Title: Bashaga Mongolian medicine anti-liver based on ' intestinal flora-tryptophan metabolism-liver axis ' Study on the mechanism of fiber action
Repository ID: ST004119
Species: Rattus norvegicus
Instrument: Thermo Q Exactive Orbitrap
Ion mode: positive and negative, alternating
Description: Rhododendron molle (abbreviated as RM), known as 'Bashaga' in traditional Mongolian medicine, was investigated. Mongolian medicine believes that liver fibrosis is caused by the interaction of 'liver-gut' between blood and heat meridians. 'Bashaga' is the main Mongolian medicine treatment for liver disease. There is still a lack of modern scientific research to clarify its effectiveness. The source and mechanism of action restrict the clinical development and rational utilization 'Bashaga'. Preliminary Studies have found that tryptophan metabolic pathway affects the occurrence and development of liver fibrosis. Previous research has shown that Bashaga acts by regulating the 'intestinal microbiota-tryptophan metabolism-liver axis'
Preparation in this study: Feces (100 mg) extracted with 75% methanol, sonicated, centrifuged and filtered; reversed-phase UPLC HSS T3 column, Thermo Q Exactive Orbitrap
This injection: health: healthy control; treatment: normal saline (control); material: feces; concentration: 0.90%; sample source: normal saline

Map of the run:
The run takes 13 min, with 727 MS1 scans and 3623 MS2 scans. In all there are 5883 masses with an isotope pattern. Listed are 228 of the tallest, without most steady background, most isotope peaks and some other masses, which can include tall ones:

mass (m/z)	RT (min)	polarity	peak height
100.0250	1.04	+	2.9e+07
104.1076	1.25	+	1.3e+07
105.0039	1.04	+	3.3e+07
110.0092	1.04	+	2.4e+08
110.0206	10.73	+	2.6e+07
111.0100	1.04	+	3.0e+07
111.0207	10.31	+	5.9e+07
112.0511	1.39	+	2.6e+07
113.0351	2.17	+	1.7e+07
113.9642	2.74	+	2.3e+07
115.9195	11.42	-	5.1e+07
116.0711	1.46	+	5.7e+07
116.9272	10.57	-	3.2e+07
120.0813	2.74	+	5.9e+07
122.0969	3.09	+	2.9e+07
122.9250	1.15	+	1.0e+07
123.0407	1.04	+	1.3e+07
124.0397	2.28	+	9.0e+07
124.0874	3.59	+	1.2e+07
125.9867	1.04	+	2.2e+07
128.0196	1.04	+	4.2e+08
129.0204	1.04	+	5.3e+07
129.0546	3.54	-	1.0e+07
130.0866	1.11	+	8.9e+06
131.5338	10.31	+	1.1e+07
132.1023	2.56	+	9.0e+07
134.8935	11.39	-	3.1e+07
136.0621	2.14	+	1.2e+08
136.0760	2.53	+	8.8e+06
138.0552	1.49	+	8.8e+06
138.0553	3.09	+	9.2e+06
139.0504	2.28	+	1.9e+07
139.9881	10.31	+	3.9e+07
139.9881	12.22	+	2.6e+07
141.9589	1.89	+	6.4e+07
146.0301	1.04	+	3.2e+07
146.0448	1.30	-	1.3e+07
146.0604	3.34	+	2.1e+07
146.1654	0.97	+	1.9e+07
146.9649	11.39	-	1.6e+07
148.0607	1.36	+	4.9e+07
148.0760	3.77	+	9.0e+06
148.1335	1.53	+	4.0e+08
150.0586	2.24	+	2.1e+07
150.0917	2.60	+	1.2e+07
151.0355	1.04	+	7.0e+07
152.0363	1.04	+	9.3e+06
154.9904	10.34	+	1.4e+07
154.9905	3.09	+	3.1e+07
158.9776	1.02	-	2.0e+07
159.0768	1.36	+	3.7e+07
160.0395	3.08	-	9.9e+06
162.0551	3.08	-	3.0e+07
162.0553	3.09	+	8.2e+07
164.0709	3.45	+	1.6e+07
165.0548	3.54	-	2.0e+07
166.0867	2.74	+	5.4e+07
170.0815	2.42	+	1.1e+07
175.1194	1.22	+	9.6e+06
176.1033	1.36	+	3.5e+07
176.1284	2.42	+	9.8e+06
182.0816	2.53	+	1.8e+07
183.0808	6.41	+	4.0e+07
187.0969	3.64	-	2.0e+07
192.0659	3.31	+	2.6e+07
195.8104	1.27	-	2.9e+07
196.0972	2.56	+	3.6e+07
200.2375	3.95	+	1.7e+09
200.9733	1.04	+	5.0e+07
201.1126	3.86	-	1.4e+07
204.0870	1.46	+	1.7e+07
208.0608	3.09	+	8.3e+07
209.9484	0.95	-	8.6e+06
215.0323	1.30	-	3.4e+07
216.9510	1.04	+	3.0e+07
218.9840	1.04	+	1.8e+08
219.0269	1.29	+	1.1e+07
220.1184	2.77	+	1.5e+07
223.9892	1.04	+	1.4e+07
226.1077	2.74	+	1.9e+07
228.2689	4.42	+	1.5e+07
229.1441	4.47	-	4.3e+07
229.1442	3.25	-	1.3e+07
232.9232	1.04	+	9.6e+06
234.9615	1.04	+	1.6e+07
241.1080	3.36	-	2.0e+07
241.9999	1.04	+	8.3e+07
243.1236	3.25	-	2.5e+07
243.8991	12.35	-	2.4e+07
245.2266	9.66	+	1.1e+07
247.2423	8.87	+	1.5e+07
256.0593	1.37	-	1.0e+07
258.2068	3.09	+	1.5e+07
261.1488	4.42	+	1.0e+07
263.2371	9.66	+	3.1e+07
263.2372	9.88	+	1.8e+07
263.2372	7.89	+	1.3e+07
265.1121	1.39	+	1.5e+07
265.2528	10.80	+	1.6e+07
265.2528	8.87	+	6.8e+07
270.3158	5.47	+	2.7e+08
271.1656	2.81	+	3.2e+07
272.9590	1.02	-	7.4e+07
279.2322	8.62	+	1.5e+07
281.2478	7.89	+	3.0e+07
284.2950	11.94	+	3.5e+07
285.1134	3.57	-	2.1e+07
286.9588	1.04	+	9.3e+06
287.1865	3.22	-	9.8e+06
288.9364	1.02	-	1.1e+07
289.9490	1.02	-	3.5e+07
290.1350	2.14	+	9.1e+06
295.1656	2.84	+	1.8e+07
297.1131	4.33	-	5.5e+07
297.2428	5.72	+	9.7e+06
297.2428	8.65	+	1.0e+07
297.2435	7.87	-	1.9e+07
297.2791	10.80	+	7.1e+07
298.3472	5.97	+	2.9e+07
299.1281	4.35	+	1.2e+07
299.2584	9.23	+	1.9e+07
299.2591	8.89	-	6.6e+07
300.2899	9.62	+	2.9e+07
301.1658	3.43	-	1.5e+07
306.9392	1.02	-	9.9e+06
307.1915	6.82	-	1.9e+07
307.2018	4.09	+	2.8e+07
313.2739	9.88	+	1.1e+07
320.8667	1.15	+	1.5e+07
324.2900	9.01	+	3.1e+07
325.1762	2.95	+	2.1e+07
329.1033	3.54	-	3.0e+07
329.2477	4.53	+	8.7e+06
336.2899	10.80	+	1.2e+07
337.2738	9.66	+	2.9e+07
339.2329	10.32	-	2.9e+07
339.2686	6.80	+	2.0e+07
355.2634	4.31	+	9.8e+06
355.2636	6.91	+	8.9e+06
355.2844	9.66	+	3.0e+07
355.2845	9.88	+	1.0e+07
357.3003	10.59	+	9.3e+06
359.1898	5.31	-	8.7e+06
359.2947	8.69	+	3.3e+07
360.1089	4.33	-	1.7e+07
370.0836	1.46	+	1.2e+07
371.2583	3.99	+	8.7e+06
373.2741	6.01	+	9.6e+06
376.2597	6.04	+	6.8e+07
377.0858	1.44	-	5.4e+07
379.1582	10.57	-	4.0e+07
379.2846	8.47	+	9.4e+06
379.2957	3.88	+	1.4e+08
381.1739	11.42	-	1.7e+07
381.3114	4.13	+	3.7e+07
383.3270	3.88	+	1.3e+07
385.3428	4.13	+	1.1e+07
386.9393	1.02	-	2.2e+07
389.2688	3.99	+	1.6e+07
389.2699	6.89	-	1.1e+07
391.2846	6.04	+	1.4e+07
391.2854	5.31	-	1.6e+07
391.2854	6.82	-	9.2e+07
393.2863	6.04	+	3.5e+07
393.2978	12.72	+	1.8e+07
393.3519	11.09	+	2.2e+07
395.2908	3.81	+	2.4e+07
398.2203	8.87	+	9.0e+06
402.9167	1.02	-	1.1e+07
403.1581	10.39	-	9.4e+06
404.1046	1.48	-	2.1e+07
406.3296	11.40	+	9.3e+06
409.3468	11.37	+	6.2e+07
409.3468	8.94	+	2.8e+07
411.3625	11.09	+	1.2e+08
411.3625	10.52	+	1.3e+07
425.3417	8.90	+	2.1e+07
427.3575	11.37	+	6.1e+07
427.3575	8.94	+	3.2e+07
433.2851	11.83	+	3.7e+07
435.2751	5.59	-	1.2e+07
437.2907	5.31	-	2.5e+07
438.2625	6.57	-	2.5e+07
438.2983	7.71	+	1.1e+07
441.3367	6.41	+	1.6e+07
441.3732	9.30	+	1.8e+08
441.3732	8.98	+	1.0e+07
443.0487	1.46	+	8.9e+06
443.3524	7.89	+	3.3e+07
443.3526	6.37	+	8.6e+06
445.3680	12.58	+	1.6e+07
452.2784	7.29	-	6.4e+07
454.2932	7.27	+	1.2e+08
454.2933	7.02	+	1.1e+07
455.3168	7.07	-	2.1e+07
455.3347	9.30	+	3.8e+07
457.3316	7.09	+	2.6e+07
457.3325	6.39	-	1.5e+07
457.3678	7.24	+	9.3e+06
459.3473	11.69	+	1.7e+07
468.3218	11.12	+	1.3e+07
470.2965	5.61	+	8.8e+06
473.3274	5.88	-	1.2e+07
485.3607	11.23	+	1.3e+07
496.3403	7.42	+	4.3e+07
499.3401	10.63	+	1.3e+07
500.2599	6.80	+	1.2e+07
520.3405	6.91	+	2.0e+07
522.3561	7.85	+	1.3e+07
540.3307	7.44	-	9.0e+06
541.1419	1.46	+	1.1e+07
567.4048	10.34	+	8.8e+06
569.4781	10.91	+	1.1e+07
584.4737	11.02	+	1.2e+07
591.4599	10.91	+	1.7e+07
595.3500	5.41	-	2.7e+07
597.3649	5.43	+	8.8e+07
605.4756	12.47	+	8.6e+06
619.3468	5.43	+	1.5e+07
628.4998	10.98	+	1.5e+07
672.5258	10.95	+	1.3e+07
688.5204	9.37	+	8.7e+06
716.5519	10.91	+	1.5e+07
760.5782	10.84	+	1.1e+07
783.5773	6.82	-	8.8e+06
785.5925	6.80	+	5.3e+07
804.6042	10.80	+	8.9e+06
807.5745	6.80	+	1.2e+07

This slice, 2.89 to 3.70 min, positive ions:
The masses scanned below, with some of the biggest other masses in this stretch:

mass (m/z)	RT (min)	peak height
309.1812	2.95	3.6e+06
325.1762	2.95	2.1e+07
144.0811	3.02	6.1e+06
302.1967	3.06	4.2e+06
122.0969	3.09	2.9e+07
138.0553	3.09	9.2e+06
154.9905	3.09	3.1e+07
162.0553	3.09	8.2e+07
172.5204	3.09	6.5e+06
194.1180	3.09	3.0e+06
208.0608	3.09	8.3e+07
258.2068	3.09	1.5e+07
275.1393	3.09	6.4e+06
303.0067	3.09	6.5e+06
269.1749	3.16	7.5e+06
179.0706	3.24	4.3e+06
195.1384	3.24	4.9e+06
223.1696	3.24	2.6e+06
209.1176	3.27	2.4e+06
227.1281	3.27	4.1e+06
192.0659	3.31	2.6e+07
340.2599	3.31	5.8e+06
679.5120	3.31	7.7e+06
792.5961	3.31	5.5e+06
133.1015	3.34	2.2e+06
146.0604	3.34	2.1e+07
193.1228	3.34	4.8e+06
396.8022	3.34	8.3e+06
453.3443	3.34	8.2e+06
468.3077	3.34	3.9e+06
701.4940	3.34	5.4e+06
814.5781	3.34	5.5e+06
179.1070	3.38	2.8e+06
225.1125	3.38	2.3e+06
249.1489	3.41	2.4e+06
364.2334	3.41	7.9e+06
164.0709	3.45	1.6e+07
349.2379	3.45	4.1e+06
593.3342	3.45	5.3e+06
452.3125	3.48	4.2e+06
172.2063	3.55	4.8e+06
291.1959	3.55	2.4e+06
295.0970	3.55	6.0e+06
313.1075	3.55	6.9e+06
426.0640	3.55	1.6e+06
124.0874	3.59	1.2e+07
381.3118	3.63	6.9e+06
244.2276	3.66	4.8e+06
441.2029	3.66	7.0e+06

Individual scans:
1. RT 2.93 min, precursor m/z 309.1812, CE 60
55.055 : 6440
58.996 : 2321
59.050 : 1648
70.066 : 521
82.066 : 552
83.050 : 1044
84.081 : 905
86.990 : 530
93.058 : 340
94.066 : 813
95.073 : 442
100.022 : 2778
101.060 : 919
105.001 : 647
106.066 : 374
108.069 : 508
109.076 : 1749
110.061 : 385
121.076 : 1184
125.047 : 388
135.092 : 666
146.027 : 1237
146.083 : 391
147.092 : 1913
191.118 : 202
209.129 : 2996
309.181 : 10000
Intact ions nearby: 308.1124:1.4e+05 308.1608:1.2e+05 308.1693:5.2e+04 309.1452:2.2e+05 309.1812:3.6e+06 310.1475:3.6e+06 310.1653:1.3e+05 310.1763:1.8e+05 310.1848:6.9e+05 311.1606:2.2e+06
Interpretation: Small ions: 135.092 C8H11N2+, 121.076 C7H9N2+, 110.061 C6H8NO+, 109.076 C6H9N2+, 106.066 C7H8N+, 101.060 C5H9O2+, 94.066 C6H8N+, 84.081 C5H10N+, 83.050 C5H7O+, 82.066 C5H8N+, 70.066 C4H8N+.

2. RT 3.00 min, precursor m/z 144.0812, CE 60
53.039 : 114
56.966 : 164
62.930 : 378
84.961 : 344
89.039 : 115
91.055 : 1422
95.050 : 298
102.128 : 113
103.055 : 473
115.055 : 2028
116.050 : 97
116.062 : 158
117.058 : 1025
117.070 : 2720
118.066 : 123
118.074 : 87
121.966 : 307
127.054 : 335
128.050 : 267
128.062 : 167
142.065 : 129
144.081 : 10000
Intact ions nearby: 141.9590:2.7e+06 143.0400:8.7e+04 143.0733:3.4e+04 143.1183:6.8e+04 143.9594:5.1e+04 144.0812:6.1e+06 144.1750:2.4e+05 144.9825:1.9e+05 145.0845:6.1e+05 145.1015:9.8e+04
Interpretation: Composition C10H10N+; not identified further. Estimated probability 1.00. Likely class: Indoles and derivatives.
Annotated peaks:
  144.081 C10H10N+ (precursor)
  128.050 C9H6N+
  127.054 C10H7+
  118.066 C8H8N+
  117.070 C9H9+
  117.058 C8H7N+•
  115.055 C9H7+
  103.055 C8H7+
  91.055 C7H7+
  89.039 C7H5+
  53.039 C4H5+

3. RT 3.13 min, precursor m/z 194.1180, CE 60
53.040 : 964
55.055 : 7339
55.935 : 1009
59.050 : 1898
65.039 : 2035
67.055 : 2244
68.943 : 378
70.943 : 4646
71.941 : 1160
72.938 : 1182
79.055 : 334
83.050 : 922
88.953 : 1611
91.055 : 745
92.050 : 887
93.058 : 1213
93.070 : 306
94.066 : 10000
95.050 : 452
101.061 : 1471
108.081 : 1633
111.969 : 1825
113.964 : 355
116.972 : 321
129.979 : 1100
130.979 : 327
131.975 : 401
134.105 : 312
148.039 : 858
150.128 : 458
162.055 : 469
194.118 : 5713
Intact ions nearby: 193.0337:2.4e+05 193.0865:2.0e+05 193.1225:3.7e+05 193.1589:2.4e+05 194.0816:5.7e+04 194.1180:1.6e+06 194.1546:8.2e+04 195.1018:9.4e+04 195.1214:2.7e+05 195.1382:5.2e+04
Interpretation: Best ion formula, uncertain: C11H16NO2+. The call may need more than this one scan. Estimated probability 0.74.
Possible structures for C11H16NO2 [M]+ (probability):
  5-(2-methylpyridin-1-ium-1-yl)pentanoic acid, Cc1cccc[n+]1CCCCC(=O)O (22%)
  5-(4-methylpyridin-1-ium-1-yl)pentanoic acid, Cc1cc[n+](CCCCC(=O)O)cc1 (14%)
  none of these (64%)
Annotated peaks:
  194.118 C11H16NO2+ (precursor)
  150.128 C10H16N+
  108.081 C7H10N+
  101.061 C5H9O2+
  95.050 C6H7O+
  94.066 C6H8N+
  93.058 C6H7N+•
  92.050 C6H6N+
  91.055 C7H7+
  83.050 C5H7O+
  67.055 C5H7+
  65.039 C5H5+
  59.050 C3H7O+
  55.055 C4H7+
  53.040 C4H5+

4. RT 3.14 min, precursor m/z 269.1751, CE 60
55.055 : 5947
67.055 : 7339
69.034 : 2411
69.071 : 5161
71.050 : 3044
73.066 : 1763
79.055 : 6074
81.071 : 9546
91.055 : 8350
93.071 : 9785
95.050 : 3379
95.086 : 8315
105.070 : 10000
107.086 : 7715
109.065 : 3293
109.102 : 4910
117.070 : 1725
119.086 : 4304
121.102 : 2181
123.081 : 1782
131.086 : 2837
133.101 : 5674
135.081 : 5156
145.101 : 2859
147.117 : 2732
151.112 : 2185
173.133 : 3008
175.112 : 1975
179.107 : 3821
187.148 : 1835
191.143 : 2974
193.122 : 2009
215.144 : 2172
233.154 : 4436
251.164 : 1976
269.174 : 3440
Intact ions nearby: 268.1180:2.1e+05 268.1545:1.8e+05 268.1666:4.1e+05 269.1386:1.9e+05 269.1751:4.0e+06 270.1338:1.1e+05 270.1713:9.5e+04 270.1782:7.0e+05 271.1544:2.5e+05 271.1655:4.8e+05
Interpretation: Composition C15H25O4+; not identified further. Estimated probability 1.00.
Annotated peaks:
  269.174 C15H25O4+ (precursor)
  215.144 C15H19O+
  191.143 C13H19O+
  179.107 C11H15O2+
  175.112 C12H15O+
  173.133 C13H17+
  151.112 C10H15O+
  147.117 C11H15+
  145.101 C11H13+
  135.081 C9H11O+
  133.101 C10H13+
  131.086 C10H11+
  123.081 C8H11O+
  121.102 C9H13+
  119.086 C9H11+
  117.070 C9H9+
  109.102 C8H13+
  109.065 C7H9O+
  107.086 C8H11+
  105.070 C8H9+
  95.086 C7H11+
  95.050 C6H7O+
  93.071 C7H9+
  91.055 C7H7+
  81.071 C6H9+
  79.055 C6H7+
  73.066 C4H9O+
  71.050 C4H7O+
  69.071 C5H9+
  69.034 C4H5O+
  67.055 C5H7+
  55.055 C4H7+

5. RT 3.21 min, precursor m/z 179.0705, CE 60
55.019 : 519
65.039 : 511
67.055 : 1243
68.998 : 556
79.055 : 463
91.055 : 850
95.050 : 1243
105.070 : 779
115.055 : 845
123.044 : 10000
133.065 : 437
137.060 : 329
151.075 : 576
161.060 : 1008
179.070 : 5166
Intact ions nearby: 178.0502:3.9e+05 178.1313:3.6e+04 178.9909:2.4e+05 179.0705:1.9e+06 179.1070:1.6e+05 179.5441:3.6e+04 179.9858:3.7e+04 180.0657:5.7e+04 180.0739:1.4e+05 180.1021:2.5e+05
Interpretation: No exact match. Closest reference: 4-(4-Hydroxyphenyl)butan-2-one, CC(=O)CCc1ccc(O)cc1 ([M+H]+ 165.0910), shifted by +13.9793 (+O -H2). That gives C10H10O3 ([M+H]+). The scaffold is a hypothesis.
Annotated peaks:
  179.070 C10H11O3+ (precursor)
  137.060 C8H9O2+
  133.065 C9H9O+
  123.044 C7H7O2+
  95.050 C6H7O+
  91.055 C7H7+
  79.055 C6H7+
  68.998 C3HO2+
  67.055 C5H7+
  65.039 C5H5+
  55.019 C3H3O+

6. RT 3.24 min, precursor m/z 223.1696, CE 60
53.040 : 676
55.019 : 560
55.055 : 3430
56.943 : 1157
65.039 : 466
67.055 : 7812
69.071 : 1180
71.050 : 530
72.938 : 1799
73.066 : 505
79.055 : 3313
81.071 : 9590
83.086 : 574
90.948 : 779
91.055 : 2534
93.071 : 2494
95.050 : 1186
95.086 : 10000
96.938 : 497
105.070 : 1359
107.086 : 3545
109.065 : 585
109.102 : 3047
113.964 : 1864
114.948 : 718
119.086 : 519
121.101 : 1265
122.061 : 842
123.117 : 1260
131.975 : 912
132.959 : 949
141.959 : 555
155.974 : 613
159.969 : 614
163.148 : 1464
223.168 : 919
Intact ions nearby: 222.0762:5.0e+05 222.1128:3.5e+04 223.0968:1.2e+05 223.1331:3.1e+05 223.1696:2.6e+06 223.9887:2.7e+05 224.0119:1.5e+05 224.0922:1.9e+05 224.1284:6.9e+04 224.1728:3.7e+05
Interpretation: Composition C14H23O2+; not identified further. Estimated probability 1.00.
Annotated peaks:
  163.148 C12H19+
  123.117 C9H15+
  121.101 C9H13+
  119.086 C9H11+
  109.102 C8H13+
  109.065 C7H9O+
  107.086 C8H11+
  105.070 C8H9+
  95.086 C7H11+
  95.050 C6H7O+
  93.071 C7H9+
  91.055 C7H7+
  83.086 C6H11+
  81.071 C6H9+
  79.055 C6H7+
  73.066 C4H9O+
  71.050 C4H7O+
  69.071 C5H9+
  67.055 C5H7+
  65.039 C5H5+
  55.055 C4H7+
  55.019 C3H3O+
  53.040 C4H5+

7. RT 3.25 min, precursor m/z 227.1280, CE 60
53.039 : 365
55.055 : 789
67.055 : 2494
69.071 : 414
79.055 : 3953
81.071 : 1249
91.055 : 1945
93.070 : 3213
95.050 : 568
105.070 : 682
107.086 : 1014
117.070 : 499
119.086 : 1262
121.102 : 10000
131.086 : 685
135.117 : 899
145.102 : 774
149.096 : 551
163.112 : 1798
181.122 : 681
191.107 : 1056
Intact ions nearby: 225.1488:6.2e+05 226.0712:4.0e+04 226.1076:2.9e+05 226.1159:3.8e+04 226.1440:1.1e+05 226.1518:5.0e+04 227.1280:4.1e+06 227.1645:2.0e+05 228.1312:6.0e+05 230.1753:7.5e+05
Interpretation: Ion C12H19O4+, likely [M+H]+ of C12H18O4; structure open. Estimated probability 0.88.
Possible structures for C12H18O4 [M+H]+ (probability):
  5-[4-(5-oxooxolan-2-yl)butyl]oxolan-2-one, O=C1CCC(CCCCC2CCC(=O)O2)O1 (11%)
  none of these (89%)
Annotated peaks:
  191.107 C12H15O2+
  181.122 C11H17O2+
  163.112 C11H15O+
  149.096 C10H13O+
  145.102 C11H13+
  135.117 C10H15+
  131.086 C10H11+
  121.102 C9H13+
  119.086 C9H11+
  117.070 C9H9+
  107.086 C8H11+
  105.070 C8H9+
  95.050 C6H7O+
  93.070 C7H9+
  91.055 C7H7+
  81.071 C6H9+
  79.055 C6H7+
  69.071 C5H9+
  67.055 C5H7+
  55.055 C4H7+

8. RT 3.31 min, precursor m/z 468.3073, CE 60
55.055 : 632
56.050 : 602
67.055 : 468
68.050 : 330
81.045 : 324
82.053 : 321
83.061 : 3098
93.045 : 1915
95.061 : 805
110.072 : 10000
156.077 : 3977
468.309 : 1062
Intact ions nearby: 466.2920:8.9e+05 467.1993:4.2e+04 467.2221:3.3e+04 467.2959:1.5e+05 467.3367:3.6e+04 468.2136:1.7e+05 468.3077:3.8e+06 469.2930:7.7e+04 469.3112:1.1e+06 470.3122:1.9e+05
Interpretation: Composition C24H42N3O6+; not identified further. Estimated probability 1.00. Likely class: Carboxylic acids and derivatives.
Annotated peaks:
  468.309 C24H42N3O6+ (precursor)
  156.077 C6H10N3O2+
  110.072 C5H8N3+
  95.061 C5H7N2+
  93.045 C5H5N2+
  83.061 C4H7N2+
  67.055 C5H7+
  56.050 C3H6N+
  55.055 C4H7+

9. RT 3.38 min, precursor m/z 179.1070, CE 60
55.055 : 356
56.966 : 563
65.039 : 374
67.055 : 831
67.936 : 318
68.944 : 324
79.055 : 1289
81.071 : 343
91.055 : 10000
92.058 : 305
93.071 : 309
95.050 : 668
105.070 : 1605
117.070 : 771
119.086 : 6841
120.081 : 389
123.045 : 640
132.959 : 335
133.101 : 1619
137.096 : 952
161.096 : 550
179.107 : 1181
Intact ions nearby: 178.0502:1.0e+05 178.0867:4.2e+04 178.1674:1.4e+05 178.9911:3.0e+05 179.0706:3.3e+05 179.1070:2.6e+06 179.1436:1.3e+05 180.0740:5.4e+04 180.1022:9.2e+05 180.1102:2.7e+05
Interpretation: Composition C11H15O2+; not identified further. Estimated probability 1.00.
Annotated peaks:
  179.107 C11H15O2+ (precursor)
  161.096 C11H13O+
  137.096 C9H13O+
  133.101 C10H13+
  123.045 C7H7O2+
  119.086 C9H11+
  117.070 C9H9+
  105.070 C8H9+
  95.050 C6H7O+
  91.055 C7H7+
  79.055 C6H7+
  67.055 C5H7+

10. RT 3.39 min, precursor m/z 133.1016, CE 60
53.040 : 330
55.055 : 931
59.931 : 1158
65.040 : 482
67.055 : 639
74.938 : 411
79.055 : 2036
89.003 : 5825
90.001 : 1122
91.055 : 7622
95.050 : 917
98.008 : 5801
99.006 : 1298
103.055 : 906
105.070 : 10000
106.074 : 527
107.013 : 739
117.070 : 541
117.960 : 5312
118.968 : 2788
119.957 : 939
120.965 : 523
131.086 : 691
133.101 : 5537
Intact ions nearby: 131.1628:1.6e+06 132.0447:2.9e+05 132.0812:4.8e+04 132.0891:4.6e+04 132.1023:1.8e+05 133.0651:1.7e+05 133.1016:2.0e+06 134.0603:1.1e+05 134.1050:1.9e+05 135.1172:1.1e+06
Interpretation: Composition C10H13+; not identified further.

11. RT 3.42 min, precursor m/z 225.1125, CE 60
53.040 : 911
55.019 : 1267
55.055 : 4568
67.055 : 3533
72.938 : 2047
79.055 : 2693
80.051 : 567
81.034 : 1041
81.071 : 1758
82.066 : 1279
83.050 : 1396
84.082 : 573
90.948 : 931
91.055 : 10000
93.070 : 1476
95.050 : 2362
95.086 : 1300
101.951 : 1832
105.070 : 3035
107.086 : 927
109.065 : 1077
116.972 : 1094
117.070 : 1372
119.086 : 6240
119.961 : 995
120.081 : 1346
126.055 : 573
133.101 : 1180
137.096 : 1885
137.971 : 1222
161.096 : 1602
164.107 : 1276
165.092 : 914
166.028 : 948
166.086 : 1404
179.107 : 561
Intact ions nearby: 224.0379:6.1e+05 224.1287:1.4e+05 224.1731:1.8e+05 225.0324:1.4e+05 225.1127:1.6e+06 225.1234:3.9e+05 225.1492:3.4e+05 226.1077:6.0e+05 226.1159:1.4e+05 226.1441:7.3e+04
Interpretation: Precursor loses CH2O2 + H2O to 161.096, C5H8O4 to 93.070, C6H10O4 to 79.055. Small ions: 133.101 C10H13+, 120.081 C8H10N+, 119.086 C9H11+, 117.070 C9H9+, 109.065 C7H9O+, 107.086 C8H11+, 105.070 C8H9+, 95.086 C7H11+, 95.050 C6H7O+, 93.070 C7H9+, 91.055 C7H7+, 84.082 C5H10N+, 83.050 C5H7O+, 82.066 C5H8N+, 81.071 C6H9+, 81.034 C5H5O+, 79.055 C6H7+, 67.055 C5H7+. Often a marker: 91.055 (benzyl or tropylium); isomers are possible.

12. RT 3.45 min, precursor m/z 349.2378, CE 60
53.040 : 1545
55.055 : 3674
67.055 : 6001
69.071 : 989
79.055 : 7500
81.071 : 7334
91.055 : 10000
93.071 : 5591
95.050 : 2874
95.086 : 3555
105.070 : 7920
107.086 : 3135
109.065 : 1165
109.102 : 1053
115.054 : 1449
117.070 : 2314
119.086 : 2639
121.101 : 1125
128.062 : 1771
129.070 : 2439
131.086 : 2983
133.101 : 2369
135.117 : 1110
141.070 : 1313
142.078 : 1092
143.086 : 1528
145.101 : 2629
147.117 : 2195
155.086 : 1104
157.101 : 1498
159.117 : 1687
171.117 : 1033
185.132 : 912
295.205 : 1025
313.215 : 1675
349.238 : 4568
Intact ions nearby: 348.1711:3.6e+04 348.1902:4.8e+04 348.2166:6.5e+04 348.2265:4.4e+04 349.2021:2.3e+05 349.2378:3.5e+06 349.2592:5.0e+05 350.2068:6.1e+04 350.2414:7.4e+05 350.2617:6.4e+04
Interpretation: Composition C21H33O4+; not identified further. Estimated probability 1.00.
Annotated peaks:
  349.238 C21H33O4+ (precursor)
  159.117 C12H15+
  155.086 C12H11+
  147.117 C11H15+
  145.101 C11H13+
  143.086 C11H11+
  142.078 C11H10+•
  141.070 C11H9+
  135.117 C10H15+
  133.101 C10H13+
  131.086 C10H11+
  129.070 C10H9+
  128.062 C10H8+•
  121.101 C9H13+
  119.086 C9H11+
  117.070 C9H9+
  115.054 C9H7+
  109.102 C8H13+
  109.065 C7H9O+
  107.086 C8H11+
  105.070 C8H9+
  95.086 C7H11+
  95.050 C6H7O+
  93.071 C7H9+
  91.055 C7H7+
  81.071 C6H9+
  79.055 C6H7+
  69.071 C5H9+
  67.055 C5H7+
  55.055 C4H7+
  53.040 C4H5+

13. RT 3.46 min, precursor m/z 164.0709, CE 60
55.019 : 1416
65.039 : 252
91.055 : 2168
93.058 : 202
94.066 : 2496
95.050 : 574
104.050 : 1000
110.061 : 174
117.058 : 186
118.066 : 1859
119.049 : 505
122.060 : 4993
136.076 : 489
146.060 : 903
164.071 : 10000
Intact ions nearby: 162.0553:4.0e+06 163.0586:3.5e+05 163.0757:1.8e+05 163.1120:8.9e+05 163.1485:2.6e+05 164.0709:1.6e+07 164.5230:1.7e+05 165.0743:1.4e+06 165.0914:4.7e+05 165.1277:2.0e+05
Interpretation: Ion C9H10NO2+, likely [M+H]+ of C9H9NO2; structure open. Estimated probability 0.95.
Possible structures for C9H9NO2 [M+H]+ (probability):
  O=C1CCc2cccc(O)c2N1 (25%)
  5-hydroxy-3,4-dihydro-2(1h)-quinolinone, O=C1CCc2c(O)cccc2N1 (11%)
  O=C1CCc2cc(O)ccc2N1 (6%)
  none of these (58%)
Annotated peaks:
  164.071 C9H10NO2+ (precursor)
  146.060 C9H8NO+
  136.076 C8H10NO+
  122.060 C7H8NO+
  119.049 C8H7O+
  118.066 C8H8N+
  104.050 C7H6N+
  95.050 C6H7O+
  94.066 C6H8N+
  91.055 C7H7+
  65.039 C5H5+
  55.019 C3H3O+

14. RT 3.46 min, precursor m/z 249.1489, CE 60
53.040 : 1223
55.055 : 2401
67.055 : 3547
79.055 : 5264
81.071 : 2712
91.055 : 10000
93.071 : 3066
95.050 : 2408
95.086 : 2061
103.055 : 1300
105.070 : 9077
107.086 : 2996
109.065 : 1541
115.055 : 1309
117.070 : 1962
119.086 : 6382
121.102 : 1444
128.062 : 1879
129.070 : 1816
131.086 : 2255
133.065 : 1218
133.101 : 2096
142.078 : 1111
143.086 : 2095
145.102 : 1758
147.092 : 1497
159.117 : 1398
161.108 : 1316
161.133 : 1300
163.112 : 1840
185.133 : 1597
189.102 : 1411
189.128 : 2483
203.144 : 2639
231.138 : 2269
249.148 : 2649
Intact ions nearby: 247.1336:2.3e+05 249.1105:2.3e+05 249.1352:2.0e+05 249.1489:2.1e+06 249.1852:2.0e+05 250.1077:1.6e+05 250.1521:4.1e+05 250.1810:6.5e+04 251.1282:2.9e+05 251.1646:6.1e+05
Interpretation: Composition C15H21O3+; not identified further. Estimated probability 1.00.
Annotated peaks:
  249.148 C15H21O3+ (precursor)
  203.144 C14H19O+
  189.128 C13H17O+
  185.133 C14H17+
  163.112 C11H15O+
  161.133 C12H17+
  159.117 C12H15+
  145.102 C11H13+
  143.086 C11H11+
  142.078 C11H10+•
  133.101 C10H13+
  133.065 C9H9O+
  131.086 C10H11+
  129.070 C10H9+
  128.062 C10H8+•
  121.102 C9H13+
  119.086 C9H11+
  117.070 C9H9+
  115.055 C9H7+
  109.065 C7H9O+
  107.086 C8H11+
  105.070 C8H9+
  103.055 C8H7+
  95.086 C7H11+
  95.050 C6H7O+
  93.071 C7H9+
  91.055 C7H7+
  81.071 C6H9+
  79.055 C6H7+
  67.055 C5H7+
  55.055 C4H7+
  53.040 C4H5+

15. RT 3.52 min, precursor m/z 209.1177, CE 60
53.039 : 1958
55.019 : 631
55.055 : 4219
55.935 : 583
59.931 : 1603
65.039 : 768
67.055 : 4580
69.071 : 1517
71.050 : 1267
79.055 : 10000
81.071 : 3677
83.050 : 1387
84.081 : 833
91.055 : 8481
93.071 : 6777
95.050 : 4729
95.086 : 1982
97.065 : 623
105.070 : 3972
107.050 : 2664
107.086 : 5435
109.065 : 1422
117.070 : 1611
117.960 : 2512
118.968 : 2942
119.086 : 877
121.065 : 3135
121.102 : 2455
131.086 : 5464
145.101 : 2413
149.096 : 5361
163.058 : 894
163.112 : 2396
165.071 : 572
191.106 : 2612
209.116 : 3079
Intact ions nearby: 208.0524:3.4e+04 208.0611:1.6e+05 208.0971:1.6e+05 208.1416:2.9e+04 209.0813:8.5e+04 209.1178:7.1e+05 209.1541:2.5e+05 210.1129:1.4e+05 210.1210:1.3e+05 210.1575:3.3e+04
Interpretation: This mass peaks at the same time as that of scan 7, and together they fit one molecule, C12H18O4, as [M+H]+ there and [M+H-H2O]+ here. The ion is then C12H17O3+.
Annotated peaks:
  209.116 C12H17O3+ (precursor)
  163.112 C11H15O+
  149.096 C10H13O+
  145.101 C11H13+
  131.086 C10H11+
  121.102 C9H13+
  121.065 C8H9O+
  119.086 C9H11+
  117.070 C9H9+
  109.065 C7H9O+
  107.086 C8H11+
  107.050 C7H7O+
  105.070 C8H9+
  97.065 C6H9O+
  95.086 C7H11+
  95.050 C6H7O+
  93.071 C7H9+
  91.055 C7H7+
  83.050 C5H7O+
  81.071 C6H9+
  79.055 C6H7+
  71.050 C4H7O+
  69.071 C5H9+
  67.055 C5H7+
  65.039 C5H5+
  55.055 C4H7+
  55.019 C3H3O+
  53.039 C4H5+

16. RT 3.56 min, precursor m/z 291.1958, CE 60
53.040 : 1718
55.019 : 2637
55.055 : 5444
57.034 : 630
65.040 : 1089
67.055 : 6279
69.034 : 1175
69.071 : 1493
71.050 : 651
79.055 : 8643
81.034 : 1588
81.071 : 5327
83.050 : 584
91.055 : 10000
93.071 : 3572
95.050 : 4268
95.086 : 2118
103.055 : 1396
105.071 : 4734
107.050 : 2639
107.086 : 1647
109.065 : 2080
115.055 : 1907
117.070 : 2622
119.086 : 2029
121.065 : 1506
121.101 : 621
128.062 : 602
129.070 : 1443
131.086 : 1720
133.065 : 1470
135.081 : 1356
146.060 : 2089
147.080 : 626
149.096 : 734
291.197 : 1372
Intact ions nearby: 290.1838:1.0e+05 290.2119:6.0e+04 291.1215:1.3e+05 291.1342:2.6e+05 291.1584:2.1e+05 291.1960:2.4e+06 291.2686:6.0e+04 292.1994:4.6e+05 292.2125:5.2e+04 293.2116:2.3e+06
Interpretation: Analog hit: FA 18:3;O2 | [M+H-H2O]+ | delta -2.0157 | -H2. Ion formula C18H27O3+. Treat the relationship as a lead only.
Annotated peaks:
  291.197 C18H27O3+ (precursor)
  149.096 C10H13O+
  135.081 C9H11O+
  133.065 C9H9O+
  131.086 C10H11+
  129.070 C10H9+
  121.101 C9H13+
  121.065 C8H9O+
  119.086 C9H11+
  117.070 C9H9+
  115.055 C9H7+
  109.065 C7H9O+
  107.086 C8H11+
  107.050 C7H7O+
  105.071 C8H9+
  103.055 C8H7+
  95.086 C7H11+
  95.050 C6H7O+
  93.071 C7H9+
  91.055 C7H7+
  83.050 C5H7O+
  81.071 C6H9+
  81.034 C5H5O+
  79.055 C6H7+
  71.050 C4H7O+
  69.071 C5H9+
  69.034 C4H5O+
  67.055 C5H7+
  65.040 C5H5+
  57.034 C3H5O+
  55.055 C4H7+
  55.019 C3H3O+
  53.040 C4H5+

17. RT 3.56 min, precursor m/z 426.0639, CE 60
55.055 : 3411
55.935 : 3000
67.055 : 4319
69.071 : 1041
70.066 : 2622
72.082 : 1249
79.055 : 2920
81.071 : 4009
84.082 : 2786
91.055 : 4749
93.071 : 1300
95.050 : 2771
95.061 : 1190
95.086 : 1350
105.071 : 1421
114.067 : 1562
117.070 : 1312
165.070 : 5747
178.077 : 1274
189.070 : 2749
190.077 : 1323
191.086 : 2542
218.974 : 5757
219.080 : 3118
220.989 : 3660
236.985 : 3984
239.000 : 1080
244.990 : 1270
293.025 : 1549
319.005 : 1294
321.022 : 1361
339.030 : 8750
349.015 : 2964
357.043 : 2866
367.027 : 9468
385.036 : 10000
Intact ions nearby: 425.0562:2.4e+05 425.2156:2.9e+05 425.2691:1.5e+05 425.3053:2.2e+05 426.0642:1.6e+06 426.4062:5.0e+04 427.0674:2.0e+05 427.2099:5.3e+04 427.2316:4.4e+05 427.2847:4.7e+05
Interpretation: Small ions: 117.070 C9H9+, 114.067 C4H8N3O+, 105.071 C8H9+, 95.086 C7H11+, 95.061 C5H7N2+, 95.050 C6H7O+, 93.071 C7H9+, 91.055 C7H7+, 84.082 C5H10N+, 81.071 C6H9+, 79.055 C6H7+, 72.082 C4H10N+, 70.066 C4H8N+, 69.071 C5H9+, 67.055 C5H7+. Often a marker: 91.055 (benzyl or tropylium), 84.082 (lysine or pipecolate immonium), 70.066 (proline immonium); isomers are possible.

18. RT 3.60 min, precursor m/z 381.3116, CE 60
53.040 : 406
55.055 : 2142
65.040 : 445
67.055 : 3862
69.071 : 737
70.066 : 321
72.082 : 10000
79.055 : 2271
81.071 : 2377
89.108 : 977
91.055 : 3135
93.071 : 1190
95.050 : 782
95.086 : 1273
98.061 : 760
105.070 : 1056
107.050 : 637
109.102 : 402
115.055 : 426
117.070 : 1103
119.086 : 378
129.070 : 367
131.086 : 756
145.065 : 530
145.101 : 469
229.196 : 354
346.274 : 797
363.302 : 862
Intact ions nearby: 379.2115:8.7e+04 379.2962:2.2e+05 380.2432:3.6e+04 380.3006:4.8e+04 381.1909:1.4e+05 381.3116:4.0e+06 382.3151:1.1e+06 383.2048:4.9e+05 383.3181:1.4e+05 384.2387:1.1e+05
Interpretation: Ion C22H41N2O3+, likely [M+H]+ of C22H40N2O3; structure open. Estimated probability 0.74.
Annotated peaks:
  363.302 C22H39N2O2+
  145.101 C11H13+
  145.065 C10H9O+
  131.086 C10H11+
  117.070 C9H9+
  115.055 C9H7+
  109.102 C8H13+
  107.050 C7H7O+
  105.070 C8H9+
  98.061 C5H8NO+
  95.086 C7H11+
  95.050 C6H7O+
  93.071 C7H9+
  91.055 C7H7+
  89.108 C4H13N2+
  81.071 C6H9+
  79.055 C6H7+
  72.082 C4H10N+
  69.071 C5H9+
  67.055 C5H7+
  65.040 C5H5+
  55.055 C4H7+
  53.040 C4H5+

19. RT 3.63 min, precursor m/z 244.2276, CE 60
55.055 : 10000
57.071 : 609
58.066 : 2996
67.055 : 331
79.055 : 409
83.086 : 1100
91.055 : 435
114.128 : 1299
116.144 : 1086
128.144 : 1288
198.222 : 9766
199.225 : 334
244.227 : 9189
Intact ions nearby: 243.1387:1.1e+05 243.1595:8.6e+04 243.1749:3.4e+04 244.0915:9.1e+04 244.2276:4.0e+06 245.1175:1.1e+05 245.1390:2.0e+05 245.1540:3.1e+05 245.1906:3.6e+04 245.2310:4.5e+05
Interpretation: Ion C14H30NO2+, likely [M+H]+ of C14H29NO2; structure open. Estimated probability 0.99. Likely class: Carboxylic acids and derivatives.
Possible structures for C14H29NO2 [M+H]+ (probability):
  2-Amino-tetradecanoic acid, CCCCCCCCCCCCC(N)C(=O)O (8%)
  2-(dimethylamino)-2-pentylheptanoic acid, CCCCCC(CCCCC)(C(=O)O)N(C)C (4%)
  none of these (88%)
Annotated peaks:
  244.227 C14H30NO2+ (precursor)
  198.222 C13H28N+
  128.144 C8H18N+
  116.144 C7H18N+
  114.128 C7H16N+
  91.055 C7H7+
  83.086 C6H11+
  79.055 C6H7+
  58.066 C3H8N+
  57.071 C4H9+
  55.055 C4H7+

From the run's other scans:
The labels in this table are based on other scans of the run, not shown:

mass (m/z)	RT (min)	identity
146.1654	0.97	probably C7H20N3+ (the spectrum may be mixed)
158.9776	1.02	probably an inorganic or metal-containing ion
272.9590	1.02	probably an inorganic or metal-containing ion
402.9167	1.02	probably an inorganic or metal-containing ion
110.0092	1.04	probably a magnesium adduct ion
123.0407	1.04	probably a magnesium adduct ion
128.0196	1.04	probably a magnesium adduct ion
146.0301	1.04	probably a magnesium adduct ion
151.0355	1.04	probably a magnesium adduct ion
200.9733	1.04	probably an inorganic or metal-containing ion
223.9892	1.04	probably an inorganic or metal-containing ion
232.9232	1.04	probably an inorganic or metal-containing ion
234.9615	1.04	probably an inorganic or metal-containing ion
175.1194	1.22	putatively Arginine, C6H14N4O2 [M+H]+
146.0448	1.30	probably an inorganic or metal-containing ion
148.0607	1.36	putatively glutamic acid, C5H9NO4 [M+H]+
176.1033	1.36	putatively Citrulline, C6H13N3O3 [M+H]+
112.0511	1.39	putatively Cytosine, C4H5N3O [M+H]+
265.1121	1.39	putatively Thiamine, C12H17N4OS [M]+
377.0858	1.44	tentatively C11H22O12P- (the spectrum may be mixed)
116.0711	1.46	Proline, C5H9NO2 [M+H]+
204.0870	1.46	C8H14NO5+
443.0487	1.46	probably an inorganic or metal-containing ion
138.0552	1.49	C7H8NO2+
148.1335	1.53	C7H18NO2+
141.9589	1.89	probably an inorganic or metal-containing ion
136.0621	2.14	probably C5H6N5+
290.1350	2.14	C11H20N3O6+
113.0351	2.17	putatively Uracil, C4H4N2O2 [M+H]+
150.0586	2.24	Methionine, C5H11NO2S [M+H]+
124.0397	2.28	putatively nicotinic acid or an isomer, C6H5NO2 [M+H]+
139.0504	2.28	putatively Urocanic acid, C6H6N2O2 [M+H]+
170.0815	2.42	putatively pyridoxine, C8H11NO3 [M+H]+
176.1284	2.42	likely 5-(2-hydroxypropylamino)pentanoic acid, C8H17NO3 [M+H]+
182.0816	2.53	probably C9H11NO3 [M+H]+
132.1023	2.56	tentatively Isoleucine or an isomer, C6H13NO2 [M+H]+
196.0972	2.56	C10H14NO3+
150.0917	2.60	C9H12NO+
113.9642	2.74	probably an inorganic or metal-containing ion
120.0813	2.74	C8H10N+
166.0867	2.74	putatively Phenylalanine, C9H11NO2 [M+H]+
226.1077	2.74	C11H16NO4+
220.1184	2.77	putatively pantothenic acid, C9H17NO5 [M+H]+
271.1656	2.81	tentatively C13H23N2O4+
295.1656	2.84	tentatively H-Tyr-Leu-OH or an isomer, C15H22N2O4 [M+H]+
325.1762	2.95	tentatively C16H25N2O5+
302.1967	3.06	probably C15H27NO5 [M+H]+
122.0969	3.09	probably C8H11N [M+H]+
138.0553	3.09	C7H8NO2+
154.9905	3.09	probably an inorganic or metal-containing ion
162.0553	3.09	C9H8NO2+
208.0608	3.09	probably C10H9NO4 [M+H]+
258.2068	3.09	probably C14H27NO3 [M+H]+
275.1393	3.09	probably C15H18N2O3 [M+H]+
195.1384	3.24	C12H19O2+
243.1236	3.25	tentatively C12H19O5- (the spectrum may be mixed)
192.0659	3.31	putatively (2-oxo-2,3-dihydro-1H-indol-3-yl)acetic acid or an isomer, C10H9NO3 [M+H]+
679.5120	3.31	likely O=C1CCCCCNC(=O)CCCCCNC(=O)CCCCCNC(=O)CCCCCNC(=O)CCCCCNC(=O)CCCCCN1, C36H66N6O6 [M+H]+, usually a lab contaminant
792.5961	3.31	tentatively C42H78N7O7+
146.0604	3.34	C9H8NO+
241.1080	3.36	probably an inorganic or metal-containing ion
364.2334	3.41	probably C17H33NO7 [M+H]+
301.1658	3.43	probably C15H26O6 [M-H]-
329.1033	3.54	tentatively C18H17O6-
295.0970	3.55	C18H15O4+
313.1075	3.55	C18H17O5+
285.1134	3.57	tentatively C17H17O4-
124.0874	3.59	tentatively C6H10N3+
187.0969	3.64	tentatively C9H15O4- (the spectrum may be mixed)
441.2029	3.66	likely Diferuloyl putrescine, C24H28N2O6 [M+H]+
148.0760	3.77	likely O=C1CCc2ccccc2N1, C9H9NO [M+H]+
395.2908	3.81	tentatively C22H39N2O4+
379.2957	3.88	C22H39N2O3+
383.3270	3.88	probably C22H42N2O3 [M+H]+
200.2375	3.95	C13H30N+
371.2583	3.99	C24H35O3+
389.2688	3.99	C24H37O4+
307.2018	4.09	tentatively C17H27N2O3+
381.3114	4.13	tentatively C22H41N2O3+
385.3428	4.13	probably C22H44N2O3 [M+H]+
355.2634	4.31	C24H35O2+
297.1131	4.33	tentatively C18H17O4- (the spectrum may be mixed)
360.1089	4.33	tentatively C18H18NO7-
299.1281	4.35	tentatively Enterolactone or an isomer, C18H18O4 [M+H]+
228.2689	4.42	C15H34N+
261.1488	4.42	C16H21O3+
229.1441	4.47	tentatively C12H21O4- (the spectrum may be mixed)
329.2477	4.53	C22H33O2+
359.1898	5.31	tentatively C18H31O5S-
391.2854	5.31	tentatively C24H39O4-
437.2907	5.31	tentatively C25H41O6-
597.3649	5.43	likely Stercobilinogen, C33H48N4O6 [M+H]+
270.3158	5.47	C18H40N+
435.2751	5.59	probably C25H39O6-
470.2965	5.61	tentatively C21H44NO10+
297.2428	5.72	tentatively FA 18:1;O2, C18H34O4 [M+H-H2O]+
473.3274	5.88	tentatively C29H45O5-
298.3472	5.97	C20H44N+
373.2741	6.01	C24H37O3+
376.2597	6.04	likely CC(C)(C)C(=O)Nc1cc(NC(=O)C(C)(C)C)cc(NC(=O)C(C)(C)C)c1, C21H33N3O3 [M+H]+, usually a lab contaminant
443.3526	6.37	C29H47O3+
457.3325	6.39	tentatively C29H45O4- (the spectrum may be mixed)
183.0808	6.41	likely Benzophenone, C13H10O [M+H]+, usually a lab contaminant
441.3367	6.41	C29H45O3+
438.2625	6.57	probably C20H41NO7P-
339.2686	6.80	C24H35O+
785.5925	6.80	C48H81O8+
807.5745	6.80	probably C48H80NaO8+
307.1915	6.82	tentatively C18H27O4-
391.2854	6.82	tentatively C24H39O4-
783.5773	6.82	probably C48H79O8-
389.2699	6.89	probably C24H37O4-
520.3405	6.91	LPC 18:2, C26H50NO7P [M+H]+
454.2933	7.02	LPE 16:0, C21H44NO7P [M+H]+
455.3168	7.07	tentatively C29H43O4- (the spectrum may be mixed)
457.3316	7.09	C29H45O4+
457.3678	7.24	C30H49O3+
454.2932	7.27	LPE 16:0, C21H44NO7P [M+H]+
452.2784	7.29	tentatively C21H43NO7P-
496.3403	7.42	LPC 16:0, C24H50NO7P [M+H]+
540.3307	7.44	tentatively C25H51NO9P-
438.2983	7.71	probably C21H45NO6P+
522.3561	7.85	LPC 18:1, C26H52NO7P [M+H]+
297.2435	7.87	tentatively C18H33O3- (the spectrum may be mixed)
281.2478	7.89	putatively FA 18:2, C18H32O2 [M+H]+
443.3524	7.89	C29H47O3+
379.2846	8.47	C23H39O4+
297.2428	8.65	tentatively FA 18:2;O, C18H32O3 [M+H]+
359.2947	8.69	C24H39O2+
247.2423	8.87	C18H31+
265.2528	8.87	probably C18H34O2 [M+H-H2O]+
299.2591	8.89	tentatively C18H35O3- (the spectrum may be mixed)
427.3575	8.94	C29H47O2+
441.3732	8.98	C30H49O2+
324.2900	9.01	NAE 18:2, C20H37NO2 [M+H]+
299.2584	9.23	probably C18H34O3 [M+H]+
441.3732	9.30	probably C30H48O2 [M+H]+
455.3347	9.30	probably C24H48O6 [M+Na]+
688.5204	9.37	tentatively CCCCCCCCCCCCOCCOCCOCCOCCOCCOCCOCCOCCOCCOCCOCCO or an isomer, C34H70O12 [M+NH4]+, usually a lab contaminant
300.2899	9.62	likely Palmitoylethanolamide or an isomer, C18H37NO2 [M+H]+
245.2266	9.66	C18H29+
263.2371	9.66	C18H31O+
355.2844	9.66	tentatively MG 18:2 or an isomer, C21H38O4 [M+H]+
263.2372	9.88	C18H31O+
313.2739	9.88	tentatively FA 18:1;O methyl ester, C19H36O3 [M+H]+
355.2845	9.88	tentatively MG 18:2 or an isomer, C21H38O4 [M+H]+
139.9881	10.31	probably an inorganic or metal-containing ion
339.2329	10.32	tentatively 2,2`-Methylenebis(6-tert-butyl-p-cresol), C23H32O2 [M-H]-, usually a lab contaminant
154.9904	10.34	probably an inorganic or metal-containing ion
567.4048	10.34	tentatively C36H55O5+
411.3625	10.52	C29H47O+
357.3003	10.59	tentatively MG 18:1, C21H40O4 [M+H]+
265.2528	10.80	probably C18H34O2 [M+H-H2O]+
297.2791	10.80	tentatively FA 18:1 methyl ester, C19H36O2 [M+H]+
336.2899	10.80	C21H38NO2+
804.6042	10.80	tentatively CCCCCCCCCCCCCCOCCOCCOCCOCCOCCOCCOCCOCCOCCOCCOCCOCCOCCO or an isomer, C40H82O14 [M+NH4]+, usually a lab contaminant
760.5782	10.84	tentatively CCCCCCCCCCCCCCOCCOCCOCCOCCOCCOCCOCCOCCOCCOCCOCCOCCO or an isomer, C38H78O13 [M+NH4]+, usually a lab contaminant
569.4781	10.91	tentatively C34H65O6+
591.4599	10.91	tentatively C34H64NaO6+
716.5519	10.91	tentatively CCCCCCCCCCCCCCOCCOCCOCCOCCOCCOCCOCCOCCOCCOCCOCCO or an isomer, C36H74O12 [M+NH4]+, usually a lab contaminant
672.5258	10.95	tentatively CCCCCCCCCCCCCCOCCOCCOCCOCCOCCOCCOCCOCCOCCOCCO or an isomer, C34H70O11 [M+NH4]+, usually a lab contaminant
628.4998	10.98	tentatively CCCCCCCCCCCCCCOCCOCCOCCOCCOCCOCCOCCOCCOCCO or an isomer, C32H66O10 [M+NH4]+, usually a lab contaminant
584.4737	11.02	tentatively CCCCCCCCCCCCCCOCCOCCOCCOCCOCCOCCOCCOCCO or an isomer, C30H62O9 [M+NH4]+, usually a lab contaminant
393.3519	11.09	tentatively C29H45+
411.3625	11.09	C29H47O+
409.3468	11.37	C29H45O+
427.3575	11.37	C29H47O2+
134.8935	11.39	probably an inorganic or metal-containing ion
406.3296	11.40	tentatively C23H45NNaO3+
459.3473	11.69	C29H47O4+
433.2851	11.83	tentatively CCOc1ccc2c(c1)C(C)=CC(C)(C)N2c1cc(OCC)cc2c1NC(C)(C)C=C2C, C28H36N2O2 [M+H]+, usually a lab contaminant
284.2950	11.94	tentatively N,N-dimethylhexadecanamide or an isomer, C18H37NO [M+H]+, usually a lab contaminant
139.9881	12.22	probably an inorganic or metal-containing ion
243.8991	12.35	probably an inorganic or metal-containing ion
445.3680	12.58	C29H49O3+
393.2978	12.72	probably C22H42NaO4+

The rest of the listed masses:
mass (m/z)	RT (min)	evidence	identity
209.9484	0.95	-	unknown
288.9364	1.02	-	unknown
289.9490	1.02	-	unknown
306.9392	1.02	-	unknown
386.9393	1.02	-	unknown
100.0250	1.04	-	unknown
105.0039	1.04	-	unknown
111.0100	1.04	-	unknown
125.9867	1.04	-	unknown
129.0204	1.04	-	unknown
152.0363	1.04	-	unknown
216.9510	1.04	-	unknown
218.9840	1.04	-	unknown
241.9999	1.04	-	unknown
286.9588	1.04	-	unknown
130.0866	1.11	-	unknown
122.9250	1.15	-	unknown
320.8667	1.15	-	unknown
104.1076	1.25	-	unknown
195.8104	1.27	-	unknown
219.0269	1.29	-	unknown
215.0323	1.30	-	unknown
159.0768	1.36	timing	probably [M+H-NH3]+ of the molecule that gives 176.1033 (putatively Citrulline)
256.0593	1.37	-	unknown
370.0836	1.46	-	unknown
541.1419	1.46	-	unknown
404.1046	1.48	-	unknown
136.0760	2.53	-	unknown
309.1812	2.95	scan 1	unknown
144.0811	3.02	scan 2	C10H10N+
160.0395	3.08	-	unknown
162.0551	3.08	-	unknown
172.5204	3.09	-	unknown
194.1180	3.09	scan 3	tentatively C11H16NO2+
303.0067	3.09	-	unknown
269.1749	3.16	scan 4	C15H25O4+
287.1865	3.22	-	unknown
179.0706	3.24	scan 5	probably C10H10O3 [M+H]+
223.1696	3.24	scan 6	C14H23O2+
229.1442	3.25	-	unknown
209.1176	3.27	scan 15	C12H17O3+
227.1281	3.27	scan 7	probably C12H18O4 [M+H]+
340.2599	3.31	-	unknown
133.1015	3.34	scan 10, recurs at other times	probably C10H13+ (perhaps background, or a peak's tail)
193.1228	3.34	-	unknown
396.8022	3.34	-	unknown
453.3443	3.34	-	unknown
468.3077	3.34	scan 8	C24H42N3O6+
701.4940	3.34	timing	probably [M+Na]+ of the molecule that gives 679.5120 (C36H66N6O6), usually a lab contaminant
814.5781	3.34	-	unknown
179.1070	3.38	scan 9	C11H15O2+
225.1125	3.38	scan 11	unknown
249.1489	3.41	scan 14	C15H21O3+
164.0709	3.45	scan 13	probably C9H9NO2 [M+H]+
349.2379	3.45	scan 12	C21H33O4+
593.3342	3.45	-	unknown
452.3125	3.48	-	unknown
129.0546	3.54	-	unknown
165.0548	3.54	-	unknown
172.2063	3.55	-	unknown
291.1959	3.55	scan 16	C18H27O3+
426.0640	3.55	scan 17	unknown
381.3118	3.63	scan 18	probably C22H40N2O3 [M+H]+
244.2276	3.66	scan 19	probably C14H29NO2 [M+H]+
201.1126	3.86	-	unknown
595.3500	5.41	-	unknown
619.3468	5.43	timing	probably [M+Na]+ of the molecule that gives 597.3649 (likely Stercobilinogen)
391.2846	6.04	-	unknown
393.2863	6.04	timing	probably [M+NH4]+ of the molecule that gives 376.2597 (C21H33N3O3), usually a lab contaminant
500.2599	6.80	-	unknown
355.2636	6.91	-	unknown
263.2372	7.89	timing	probably [M+H-H2O]+ of the molecule that gives 281.2478 (putatively FA 18:2)
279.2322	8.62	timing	probably [M+H-H2O]+ of the molecule that gives 297.2428 (tentatively FA 18:2;O)
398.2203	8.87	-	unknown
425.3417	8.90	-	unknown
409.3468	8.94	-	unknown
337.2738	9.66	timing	probably [M+H-H2O]+ of the molecule that gives 355.2844 (tentatively MG 18:2 or an isomer)
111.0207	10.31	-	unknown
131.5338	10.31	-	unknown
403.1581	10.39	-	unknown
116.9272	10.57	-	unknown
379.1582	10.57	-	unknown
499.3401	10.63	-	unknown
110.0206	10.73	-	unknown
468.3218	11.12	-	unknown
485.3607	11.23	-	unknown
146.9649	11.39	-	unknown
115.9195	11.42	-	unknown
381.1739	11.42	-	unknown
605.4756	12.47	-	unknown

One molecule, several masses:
- At 1.36 min, 2 masses probably come from one molecule, putatively Citrulline (C6H13N3O3): 176.1033 [M+H]+ and 159.0768 [M+H-NH3]+.
- At 3.31 min, 2 masses probably come from one molecule, likely O=C1CCCCCNC(=O)CCCCCNC(=O)CCCCCNC(=O)CCCCCNC(=O)CCCCCNC(=O)CCCCCN1 (C36H66N6O6), usually a lab contaminant: 679.5120 [M+H]+ and 701.4940 [M+Na]+.
- At 5.43 min, 2 masses probably come from one molecule, likely Stercobilinogen (C33H48N4O6): 597.3649 [M+H]+ and 619.3468 [M+Na]+.
- At 6.04 min, 2 masses probably come from one molecule, likely CC(C)(C)C(=O)Nc1cc(NC(=O)C(C)(C)C)cc(NC(=O)C(C)(C)C)c1 (C21H33N3O3), usually a lab contaminant: 376.2597 [M+H]+ and 393.2863 [M+NH4]+.
- At 7.89 min, 2 masses probably come from one molecule, putatively FA 18:2 (C18H32O2): 281.2478 [M+H]+ and 263.2372 [M+H-H2O]+.
- At 8.65 min, 2 masses probably come from one molecule, tentatively FA 18:2;O (C18H32O3): 297.2428 [M+H]+ and 279.2322 [M+H-H2O]+.
- At 9.66 min, 2 masses probably come from one molecule, tentatively MG 18:2 or an isomer (C21H38O4): 355.2844 [M+H]+ and 337.2738 [M+H-H2O]+.